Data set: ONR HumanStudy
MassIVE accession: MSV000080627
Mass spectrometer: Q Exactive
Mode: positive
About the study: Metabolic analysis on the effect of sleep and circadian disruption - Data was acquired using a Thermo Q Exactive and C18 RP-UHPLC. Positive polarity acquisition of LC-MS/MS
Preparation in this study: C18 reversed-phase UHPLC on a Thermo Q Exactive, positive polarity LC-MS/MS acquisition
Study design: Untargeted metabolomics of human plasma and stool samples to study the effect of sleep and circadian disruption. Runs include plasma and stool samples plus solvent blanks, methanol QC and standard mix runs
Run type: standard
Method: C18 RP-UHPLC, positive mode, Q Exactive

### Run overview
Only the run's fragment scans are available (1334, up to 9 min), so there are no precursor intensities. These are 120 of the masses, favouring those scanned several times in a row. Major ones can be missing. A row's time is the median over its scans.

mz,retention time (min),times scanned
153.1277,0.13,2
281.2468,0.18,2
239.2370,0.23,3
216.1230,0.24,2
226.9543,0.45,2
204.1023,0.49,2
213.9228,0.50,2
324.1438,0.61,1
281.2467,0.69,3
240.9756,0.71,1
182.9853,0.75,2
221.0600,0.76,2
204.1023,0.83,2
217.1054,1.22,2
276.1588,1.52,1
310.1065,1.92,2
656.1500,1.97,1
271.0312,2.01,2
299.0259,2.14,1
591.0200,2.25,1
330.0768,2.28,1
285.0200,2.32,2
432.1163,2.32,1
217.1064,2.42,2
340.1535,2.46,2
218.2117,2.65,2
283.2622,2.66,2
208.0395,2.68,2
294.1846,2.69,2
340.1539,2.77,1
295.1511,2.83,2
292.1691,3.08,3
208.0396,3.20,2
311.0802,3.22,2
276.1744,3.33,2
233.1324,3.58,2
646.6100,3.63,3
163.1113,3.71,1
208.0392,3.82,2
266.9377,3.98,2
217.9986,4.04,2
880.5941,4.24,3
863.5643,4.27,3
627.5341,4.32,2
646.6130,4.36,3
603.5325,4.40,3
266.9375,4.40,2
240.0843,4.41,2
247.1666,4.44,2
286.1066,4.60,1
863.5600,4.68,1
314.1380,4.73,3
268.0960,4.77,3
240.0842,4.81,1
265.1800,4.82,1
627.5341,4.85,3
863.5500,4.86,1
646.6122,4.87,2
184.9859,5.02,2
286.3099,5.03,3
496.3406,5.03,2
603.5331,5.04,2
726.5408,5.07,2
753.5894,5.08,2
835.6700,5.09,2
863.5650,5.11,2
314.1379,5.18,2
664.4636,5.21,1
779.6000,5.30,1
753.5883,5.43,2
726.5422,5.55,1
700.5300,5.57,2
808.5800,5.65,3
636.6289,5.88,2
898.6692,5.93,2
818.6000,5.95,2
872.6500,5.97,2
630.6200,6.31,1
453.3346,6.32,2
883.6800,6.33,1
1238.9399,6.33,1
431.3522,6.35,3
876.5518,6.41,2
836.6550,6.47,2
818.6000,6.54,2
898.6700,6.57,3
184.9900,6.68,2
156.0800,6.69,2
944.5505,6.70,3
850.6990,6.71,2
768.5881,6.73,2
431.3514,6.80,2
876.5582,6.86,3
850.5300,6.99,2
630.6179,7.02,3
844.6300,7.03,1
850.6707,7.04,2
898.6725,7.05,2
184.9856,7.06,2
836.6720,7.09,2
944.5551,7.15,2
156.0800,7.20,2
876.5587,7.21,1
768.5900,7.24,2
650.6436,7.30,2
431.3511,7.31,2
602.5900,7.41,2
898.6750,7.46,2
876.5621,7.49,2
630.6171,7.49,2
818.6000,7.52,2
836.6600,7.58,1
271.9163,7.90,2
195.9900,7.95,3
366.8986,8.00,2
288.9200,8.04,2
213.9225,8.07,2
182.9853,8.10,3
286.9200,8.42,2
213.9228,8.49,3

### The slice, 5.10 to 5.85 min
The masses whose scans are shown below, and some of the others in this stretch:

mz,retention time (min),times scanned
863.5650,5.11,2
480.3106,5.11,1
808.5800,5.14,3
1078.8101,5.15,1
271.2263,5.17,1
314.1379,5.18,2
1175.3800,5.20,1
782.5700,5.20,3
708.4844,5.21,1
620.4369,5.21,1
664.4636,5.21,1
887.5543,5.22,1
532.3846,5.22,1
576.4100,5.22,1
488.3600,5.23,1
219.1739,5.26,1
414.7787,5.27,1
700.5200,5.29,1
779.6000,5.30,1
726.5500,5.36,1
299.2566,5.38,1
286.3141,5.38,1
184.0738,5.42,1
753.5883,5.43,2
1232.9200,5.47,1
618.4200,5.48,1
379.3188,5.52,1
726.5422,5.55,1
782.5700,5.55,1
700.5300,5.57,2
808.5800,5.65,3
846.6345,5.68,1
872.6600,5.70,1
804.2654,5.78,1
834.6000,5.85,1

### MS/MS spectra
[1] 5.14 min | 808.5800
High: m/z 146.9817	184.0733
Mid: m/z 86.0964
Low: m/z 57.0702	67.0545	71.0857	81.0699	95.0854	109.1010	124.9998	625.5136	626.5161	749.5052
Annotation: Ion formula probably C44H84NNaO8P+.
Peaks: m/z 81.0699 C6H9+; m/z 86.0964 C5H12N+; m/z 95.0854 C7H11+; m/z 146.9817 C2H5NaO4P+

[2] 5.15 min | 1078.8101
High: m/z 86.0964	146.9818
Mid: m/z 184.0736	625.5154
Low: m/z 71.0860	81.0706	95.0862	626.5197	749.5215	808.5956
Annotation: Fragments with one fitting formula: 95.0862 C7H11+, 86.0964 C5H12N+, 81.0706 C6H9+, 71.0860 C5H11+. No confident formula. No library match.

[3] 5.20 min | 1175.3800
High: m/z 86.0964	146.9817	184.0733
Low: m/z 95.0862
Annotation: Fragments with one fitting formula: 95.0862 C7H11+, 86.0964 C5H12N+. No confident formula. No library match.

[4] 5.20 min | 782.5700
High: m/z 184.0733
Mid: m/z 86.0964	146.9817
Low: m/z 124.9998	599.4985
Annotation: Composition C42H82NNaO8P+; not identified further. Class: Glycerophospholipids.
Peaks: m/z 86.0964 C5H12N+; m/z 146.9817 C2H5NaO4P+

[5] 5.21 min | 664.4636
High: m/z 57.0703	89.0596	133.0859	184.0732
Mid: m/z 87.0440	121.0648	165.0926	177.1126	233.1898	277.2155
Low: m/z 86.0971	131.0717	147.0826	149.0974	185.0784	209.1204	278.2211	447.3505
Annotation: Fragments with one fitting formula: 89.0596 C4H9O2+, 87.0440 C4H7O2+, 86.0971 C5H12N+, 57.0703 C4H9+. No confident formula. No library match.

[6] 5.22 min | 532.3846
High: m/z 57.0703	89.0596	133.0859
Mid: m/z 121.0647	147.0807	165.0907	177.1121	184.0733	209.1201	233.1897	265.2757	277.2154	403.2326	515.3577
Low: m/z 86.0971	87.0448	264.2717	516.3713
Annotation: Losses from the precursor: NH3 to 515.3577. Tentative formulas, best first: C28H54NO8+ 0.57. If C28H54NO8+: assigned product ions: 515.3577 C28H51O8+, 403.2326 C20H35O8+, 277.2154 C18H29O2+, 233.1897 C16H25O+, 165.0907 C10H13O2+, 147.0807 C10H11O+, 121.0647 C8H9O+, 87.0448 C4H7O2+, 57.0703 C4H9+. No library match.

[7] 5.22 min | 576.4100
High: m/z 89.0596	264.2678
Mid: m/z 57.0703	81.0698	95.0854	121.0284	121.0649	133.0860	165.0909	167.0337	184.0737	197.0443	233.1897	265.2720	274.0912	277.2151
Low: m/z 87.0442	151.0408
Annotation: Composition C30H58NO9+; not identified further. This scan alone may not settle the call.
Peaks: m/z 57.0703 C4H9+; m/z 81.0698 C6H9+; m/z 87.0442 C4H7O2+; m/z 89.0596 C4H9O2+; m/z 95.0854 C7H11+; m/z 121.0284 C7H5O2+; m/z 121.0649 C8H9O+; m/z 133.0860 C6H13O3+; m/z 165.0909 C10H13O2+; m/z 167.0337 C8H7O4+; m/z 197.0443 C9H9O5+; m/z 233.1897 C16H25O+; m/z 264.2678 C18H34N+; m/z 274.0912 C11H16NO7+; m/z 277.2151 C18H29O2+

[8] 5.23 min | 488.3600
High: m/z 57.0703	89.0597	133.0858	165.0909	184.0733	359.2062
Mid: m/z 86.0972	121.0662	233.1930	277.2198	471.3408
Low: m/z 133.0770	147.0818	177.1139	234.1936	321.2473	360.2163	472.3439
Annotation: Fragments with one fitting formula: 89.0597 C4H9O2+, 86.0972 C5H12N+, 57.0703 C4H9+. No confident formula. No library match.

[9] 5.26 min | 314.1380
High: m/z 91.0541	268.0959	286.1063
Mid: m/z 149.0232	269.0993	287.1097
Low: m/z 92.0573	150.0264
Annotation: [M+H]+ of C18H19NO4, probably Coumarin 314, CCOC(=O)c1cc2cc3c4c(c2oc1=O)CCCN4CCC3. Class: Coumarins and derivatives.
Structure candidates for C18H19NO4 [M+H]+, most likely first: Coumarin 314, CCOC(=O)c1cc2cc3c4c(c2oc1=O)CCCN4CCC3: 0.88; other: 0.12
Peaks: m/z 91.0541 C7H7+ benzyl/tropylium; m/z 149.0232 C8H5O3+; m/z 268.0959 C16H14NO3+ loss of C2H6O; m/z 286.1063 C16H16NO4+ loss of C2H4

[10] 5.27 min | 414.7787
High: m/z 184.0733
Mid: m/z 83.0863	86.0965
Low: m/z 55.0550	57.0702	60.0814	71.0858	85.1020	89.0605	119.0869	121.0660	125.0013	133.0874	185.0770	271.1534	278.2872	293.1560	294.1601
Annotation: Fragments with one fitting formula: 89.0605 C4H9O2+, 86.0965 C5H12N+, 85.1020 C6H13+, 83.0863 C6H11+, 71.0858 C5H11+, 57.0702 C4H9+. No confident formula. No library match.

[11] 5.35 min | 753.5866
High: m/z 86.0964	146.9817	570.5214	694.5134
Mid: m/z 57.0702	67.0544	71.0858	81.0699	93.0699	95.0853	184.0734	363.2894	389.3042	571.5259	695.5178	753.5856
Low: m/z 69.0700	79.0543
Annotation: [M+Na]+ of SM 36:1;O2, C41H83N2O6P.
Peaks: m/z 57.0702 C4H9+; m/z 67.0544 C5H7+; m/z 69.0700 C5H9+; m/z 71.0858 C5H11+; m/z 79.0543 C6H7+; m/z 81.0699 C6H9+; m/z 86.0964 C5H12N+; m/z 93.0699 C7H9+; m/z 95.0853 C7H11+; m/z 694.5134 C38H74NNaO6P+ loss of C3H9N; m/z 753.5856 precursor

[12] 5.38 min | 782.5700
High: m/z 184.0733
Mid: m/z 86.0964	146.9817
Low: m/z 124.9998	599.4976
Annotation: Composition C42H82NNaO8P+; not identified further. Class: Glycerophospholipids.
Peaks: m/z 86.0964 C5H12N+; m/z 146.9817 C2H5NaO4P+

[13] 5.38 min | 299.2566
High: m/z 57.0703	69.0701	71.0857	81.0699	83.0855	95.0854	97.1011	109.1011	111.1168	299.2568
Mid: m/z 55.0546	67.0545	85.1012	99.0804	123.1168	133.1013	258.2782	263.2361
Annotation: Composition C18H35O3+; not identified further.
Peaks: m/z 55.0546 C4H7+; m/z 57.0703 C4H9+; m/z 67.0545 C5H7+; m/z 69.0701 C5H9+; m/z 71.0857 C5H11+; m/z 81.0699 C6H9+; m/z 83.0855 C6H11+; m/z 85.1012 C6H13+; m/z 95.0854 C7H11+; m/z 97.1011 C7H13+; m/z 99.0804 C6H11O+; m/z 109.1011 C8H13+; m/z 111.1168 C8H15+; m/z 123.1168 C9H15+; m/z 133.1013 C10H13+; m/z 263.2361 C18H31O+ loss of 2 H2O; m/z 299.2568 precursor

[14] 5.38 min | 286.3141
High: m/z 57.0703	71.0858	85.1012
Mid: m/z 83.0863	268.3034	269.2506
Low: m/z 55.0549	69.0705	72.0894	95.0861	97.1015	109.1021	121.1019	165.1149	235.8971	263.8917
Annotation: Losses from the precursor: H2O to 268.3034. Fragments with one fitting formula: 85.1012 C6H13+, 83.0863 C6H11+, 71.0858 C5H11+, 69.0705 C5H9+, 57.0703 C4H9+. No confident formula. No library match.

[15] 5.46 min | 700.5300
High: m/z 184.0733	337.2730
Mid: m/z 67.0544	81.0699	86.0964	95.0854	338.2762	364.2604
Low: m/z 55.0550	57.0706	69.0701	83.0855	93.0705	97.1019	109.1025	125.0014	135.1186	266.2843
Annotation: Composition C39H75NO7P+; not identified further. Class: Glycerophospholipids.
Peaks: m/z 55.0550 C4H7+; m/z 57.0706 C4H9+; m/z 67.0544 C5H7+; m/z 69.0701 C5H9+; m/z 81.0699 C6H9+; m/z 83.0855 C6H11+; m/z 86.0964 C5H12N+; m/z 93.0705 C7H9+; m/z 95.0854 C7H11+; m/z 97.1019 C7H13+; m/z 109.1025 C8H13+; m/z 184.0733 C5H15NO4P+; m/z 266.2843 C18H36N+; m/z 337.2730 C21H37O3+

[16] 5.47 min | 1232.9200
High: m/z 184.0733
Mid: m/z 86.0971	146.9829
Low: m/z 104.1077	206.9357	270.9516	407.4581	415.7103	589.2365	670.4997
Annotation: Fragments with one fitting formula: 104.1077 C5H14NO+, 86.0971 C5H12N+. No confident formula. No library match.

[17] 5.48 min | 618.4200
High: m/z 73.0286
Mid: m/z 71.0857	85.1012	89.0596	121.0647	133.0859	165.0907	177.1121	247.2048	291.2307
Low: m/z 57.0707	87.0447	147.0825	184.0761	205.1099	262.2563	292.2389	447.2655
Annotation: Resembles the [M+NH4]+ spectrum of Nonoxynol-9 (CCCCCCCCCc1ccc(OCCOCCOCCOCCOCCOCCOCCOCCOCCO)cc1, m/z 634.4525); the precursor differs by -CH4. So [M+NH4]+ of C32H56O10. The formula is firmer than the structure.
Peaks: m/z 57.0707 C4H9+; m/z 71.0857 C5H11+; m/z 73.0286 C3H5O2+; m/z 85.1012 C6H13+; m/z 87.0447 C4H7O2+; m/z 89.0596 C4H9O2+; m/z 121.0647 C8H9O+; m/z 133.0859 C6H13O3+; m/z 165.0907 C10H13O2+; m/z 177.1121 C8H17O4+; m/z 247.2048 C17H27O+; m/z 291.2307 C19H31O2+

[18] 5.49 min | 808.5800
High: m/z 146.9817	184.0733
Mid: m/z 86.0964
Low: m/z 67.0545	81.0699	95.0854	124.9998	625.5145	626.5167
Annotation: Ion formula probably C44H84NNaO8P+.
Peaks: m/z 81.0699 C6H9+; m/z 86.0964 C5H12N+; m/z 95.0854 C7H11+; m/z 146.9817 C2H5NaO4P+

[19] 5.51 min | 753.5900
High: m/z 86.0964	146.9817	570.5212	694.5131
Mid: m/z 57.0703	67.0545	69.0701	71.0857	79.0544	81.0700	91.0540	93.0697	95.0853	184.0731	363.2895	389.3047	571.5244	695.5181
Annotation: Composition C41H83N2NaO6P+; not identified further. Class: Sphingolipids.
Peaks: m/z 57.0703 C4H9+; m/z 67.0545 C5H7+; m/z 69.0701 C5H9+; m/z 71.0857 C5H11+; m/z 79.0544 C6H7+; m/z 81.0700 C6H9+; m/z 86.0964 C5H12N+; m/z 91.0540 C7H7+; m/z 93.0697 C7H9+; m/z 95.0853 C7H11+; m/z 146.9817 C2H5NaO4P+; m/z 694.5131 C38H74NNaO6P+ loss of C3H9N

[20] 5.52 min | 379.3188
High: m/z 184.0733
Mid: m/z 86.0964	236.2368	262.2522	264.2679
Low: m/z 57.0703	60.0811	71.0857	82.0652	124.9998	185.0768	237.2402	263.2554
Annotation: Fragments with one fitting formula: 86.0964 C5H12N+, 57.0703 C4H9+. No confident formula. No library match.

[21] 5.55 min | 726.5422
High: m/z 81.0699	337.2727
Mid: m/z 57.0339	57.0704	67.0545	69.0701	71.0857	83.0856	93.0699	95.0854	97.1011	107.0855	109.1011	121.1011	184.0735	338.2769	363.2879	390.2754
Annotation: Composition C41H77NO7P+; not identified further.
Peaks: m/z 57.0339 C3H5O+; m/z 57.0704 C4H9+; m/z 67.0545 C5H7+; m/z 69.0701 C5H9+; m/z 71.0857 C5H11+; m/z 81.0699 C6H9+; m/z 83.0856 C6H11+; m/z 93.0699 C7H9+; m/z 95.0854 C7H11+; m/z 97.1011 C7H13+; m/z 107.0855 C8H11+; m/z 109.1011 C8H13+; m/z 121.1011 C9H13+; m/z 184.0735 C5H15NO4P+; m/z 337.2727 C21H37O3+; m/z 363.2879 C23H39O3+

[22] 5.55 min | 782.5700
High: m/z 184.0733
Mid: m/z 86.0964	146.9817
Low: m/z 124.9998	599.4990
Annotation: Composition C42H82NNaO8P+; not identified further.
Peaks: m/z 86.0964 C5H12N+; m/z 146.9817 C2H5NaO4P+

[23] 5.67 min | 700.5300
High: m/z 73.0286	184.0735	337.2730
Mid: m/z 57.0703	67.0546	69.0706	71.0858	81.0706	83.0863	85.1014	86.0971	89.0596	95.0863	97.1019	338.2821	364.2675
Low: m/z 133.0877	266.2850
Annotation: Ion formula probably C39H75NO7P+.
Peaks: m/z 57.0703 C4H9+; m/z 67.0546 C5H7+; m/z 69.0706 C5H9+; m/z 71.0858 C5H11+; m/z 73.0286 C3H5O2+; m/z 81.0706 C6H9+; m/z 83.0863 C6H11+; m/z 85.1014 C6H13+; m/z 86.0971 C5H12N+; m/z 95.0863 C7H11+; m/z 97.1019 C7H13+; m/z 184.0735 C5H15NO4P+; m/z 266.2850 C18H36N+; m/z 337.2730 C21H37O3+

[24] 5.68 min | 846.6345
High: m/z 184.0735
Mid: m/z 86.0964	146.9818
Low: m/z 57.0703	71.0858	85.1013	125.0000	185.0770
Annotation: Ion formula probably C48H90NNaO7P+. Class: Glycerophospholipids. This ion alone may not settle the call.
Peaks: m/z 57.0703 C4H9+; m/z 71.0858 C5H11+; m/z 85.1013 C6H13+; m/z 86.0964 C5H12N+; m/z 146.9818 C2H5NaO4P+

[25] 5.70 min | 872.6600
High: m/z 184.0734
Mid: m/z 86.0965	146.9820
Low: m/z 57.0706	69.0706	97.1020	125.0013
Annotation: Fragments with one fitting formula: 97.1020 C7H13+, 86.0965 C5H12N+, 69.0706 C5H9+. No confident formula. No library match.

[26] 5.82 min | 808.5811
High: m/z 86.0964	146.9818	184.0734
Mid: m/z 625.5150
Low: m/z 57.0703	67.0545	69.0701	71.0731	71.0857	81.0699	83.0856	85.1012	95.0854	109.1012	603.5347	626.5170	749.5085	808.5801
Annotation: Ion C44H84NNaO8P+, likely [M+Na]+ of C44H84NO8P; structure open. Class: Glycerophospholipids.
Peaks: m/z 57.0703 C4H9+; m/z 67.0545 C5H7+; m/z 71.0857 C5H11+; m/z 81.0699 C6H9+; m/z 86.0964 C5H12N+; m/z 95.0854 C7H11+; m/z 109.1012 C8H13+; m/z 146.9818 C2H5NaO4P+; m/z 749.5085 C41H75NaO8P+ loss of C3H9N; m/z 808.5801 precursor

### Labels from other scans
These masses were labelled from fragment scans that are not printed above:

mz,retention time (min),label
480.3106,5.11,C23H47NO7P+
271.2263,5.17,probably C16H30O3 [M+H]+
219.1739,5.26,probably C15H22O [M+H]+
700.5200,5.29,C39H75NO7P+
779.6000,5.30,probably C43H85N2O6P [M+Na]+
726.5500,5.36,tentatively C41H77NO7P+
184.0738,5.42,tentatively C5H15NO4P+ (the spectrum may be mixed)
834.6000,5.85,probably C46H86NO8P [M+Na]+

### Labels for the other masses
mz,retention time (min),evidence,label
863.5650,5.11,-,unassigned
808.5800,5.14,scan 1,tentatively C44H84NNaO8P+
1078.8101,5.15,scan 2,unassigned
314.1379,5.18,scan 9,"likely Coumarin 314, C18H19NO4 [M+H]+, usually a lab contaminant"
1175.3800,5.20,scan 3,unassigned
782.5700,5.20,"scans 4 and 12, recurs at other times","C42H82NNaO8P+ (perhaps background, or a peak's tail)"
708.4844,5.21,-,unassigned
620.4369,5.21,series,"probably a PEG-type polymer or detergent, in a series 44.026 Da apart in neutral mass"
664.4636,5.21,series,"probably a PEG-type polymer or detergent, in a series 44.026 Da apart in neutral mass"
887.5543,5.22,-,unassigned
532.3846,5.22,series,"probably a PEG-type polymer or detergent, in a series 44.026 Da apart in neutral mass"
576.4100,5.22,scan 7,"probably C30H58NO9+, in a PEG-type series, so probably a contaminant"
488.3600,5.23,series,"probably a PEG-type polymer or detergent, in a series 44.026 Da apart in neutral mass"
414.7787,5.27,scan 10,unassigned
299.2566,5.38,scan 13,C18H35O3+
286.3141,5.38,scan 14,unassigned
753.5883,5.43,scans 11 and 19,"SM 36:1;O2, C41H83N2O6P [M+Na]+"
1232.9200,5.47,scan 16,unassigned
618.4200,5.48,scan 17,probably C32H56O10 [M+NH4]+
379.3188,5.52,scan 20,unassigned
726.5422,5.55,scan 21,C41H77NO7P+
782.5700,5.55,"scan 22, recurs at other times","C42H82NNaO8P+ (perhaps background, or a peak's tail)"
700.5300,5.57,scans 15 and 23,C39H75NO7P+
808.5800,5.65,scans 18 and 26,probably C44H84NO8P [M+Na]+
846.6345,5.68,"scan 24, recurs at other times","tentatively C48H90NNaO7P+ (perhaps background, or a peak's tail)"
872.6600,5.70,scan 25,unassigned
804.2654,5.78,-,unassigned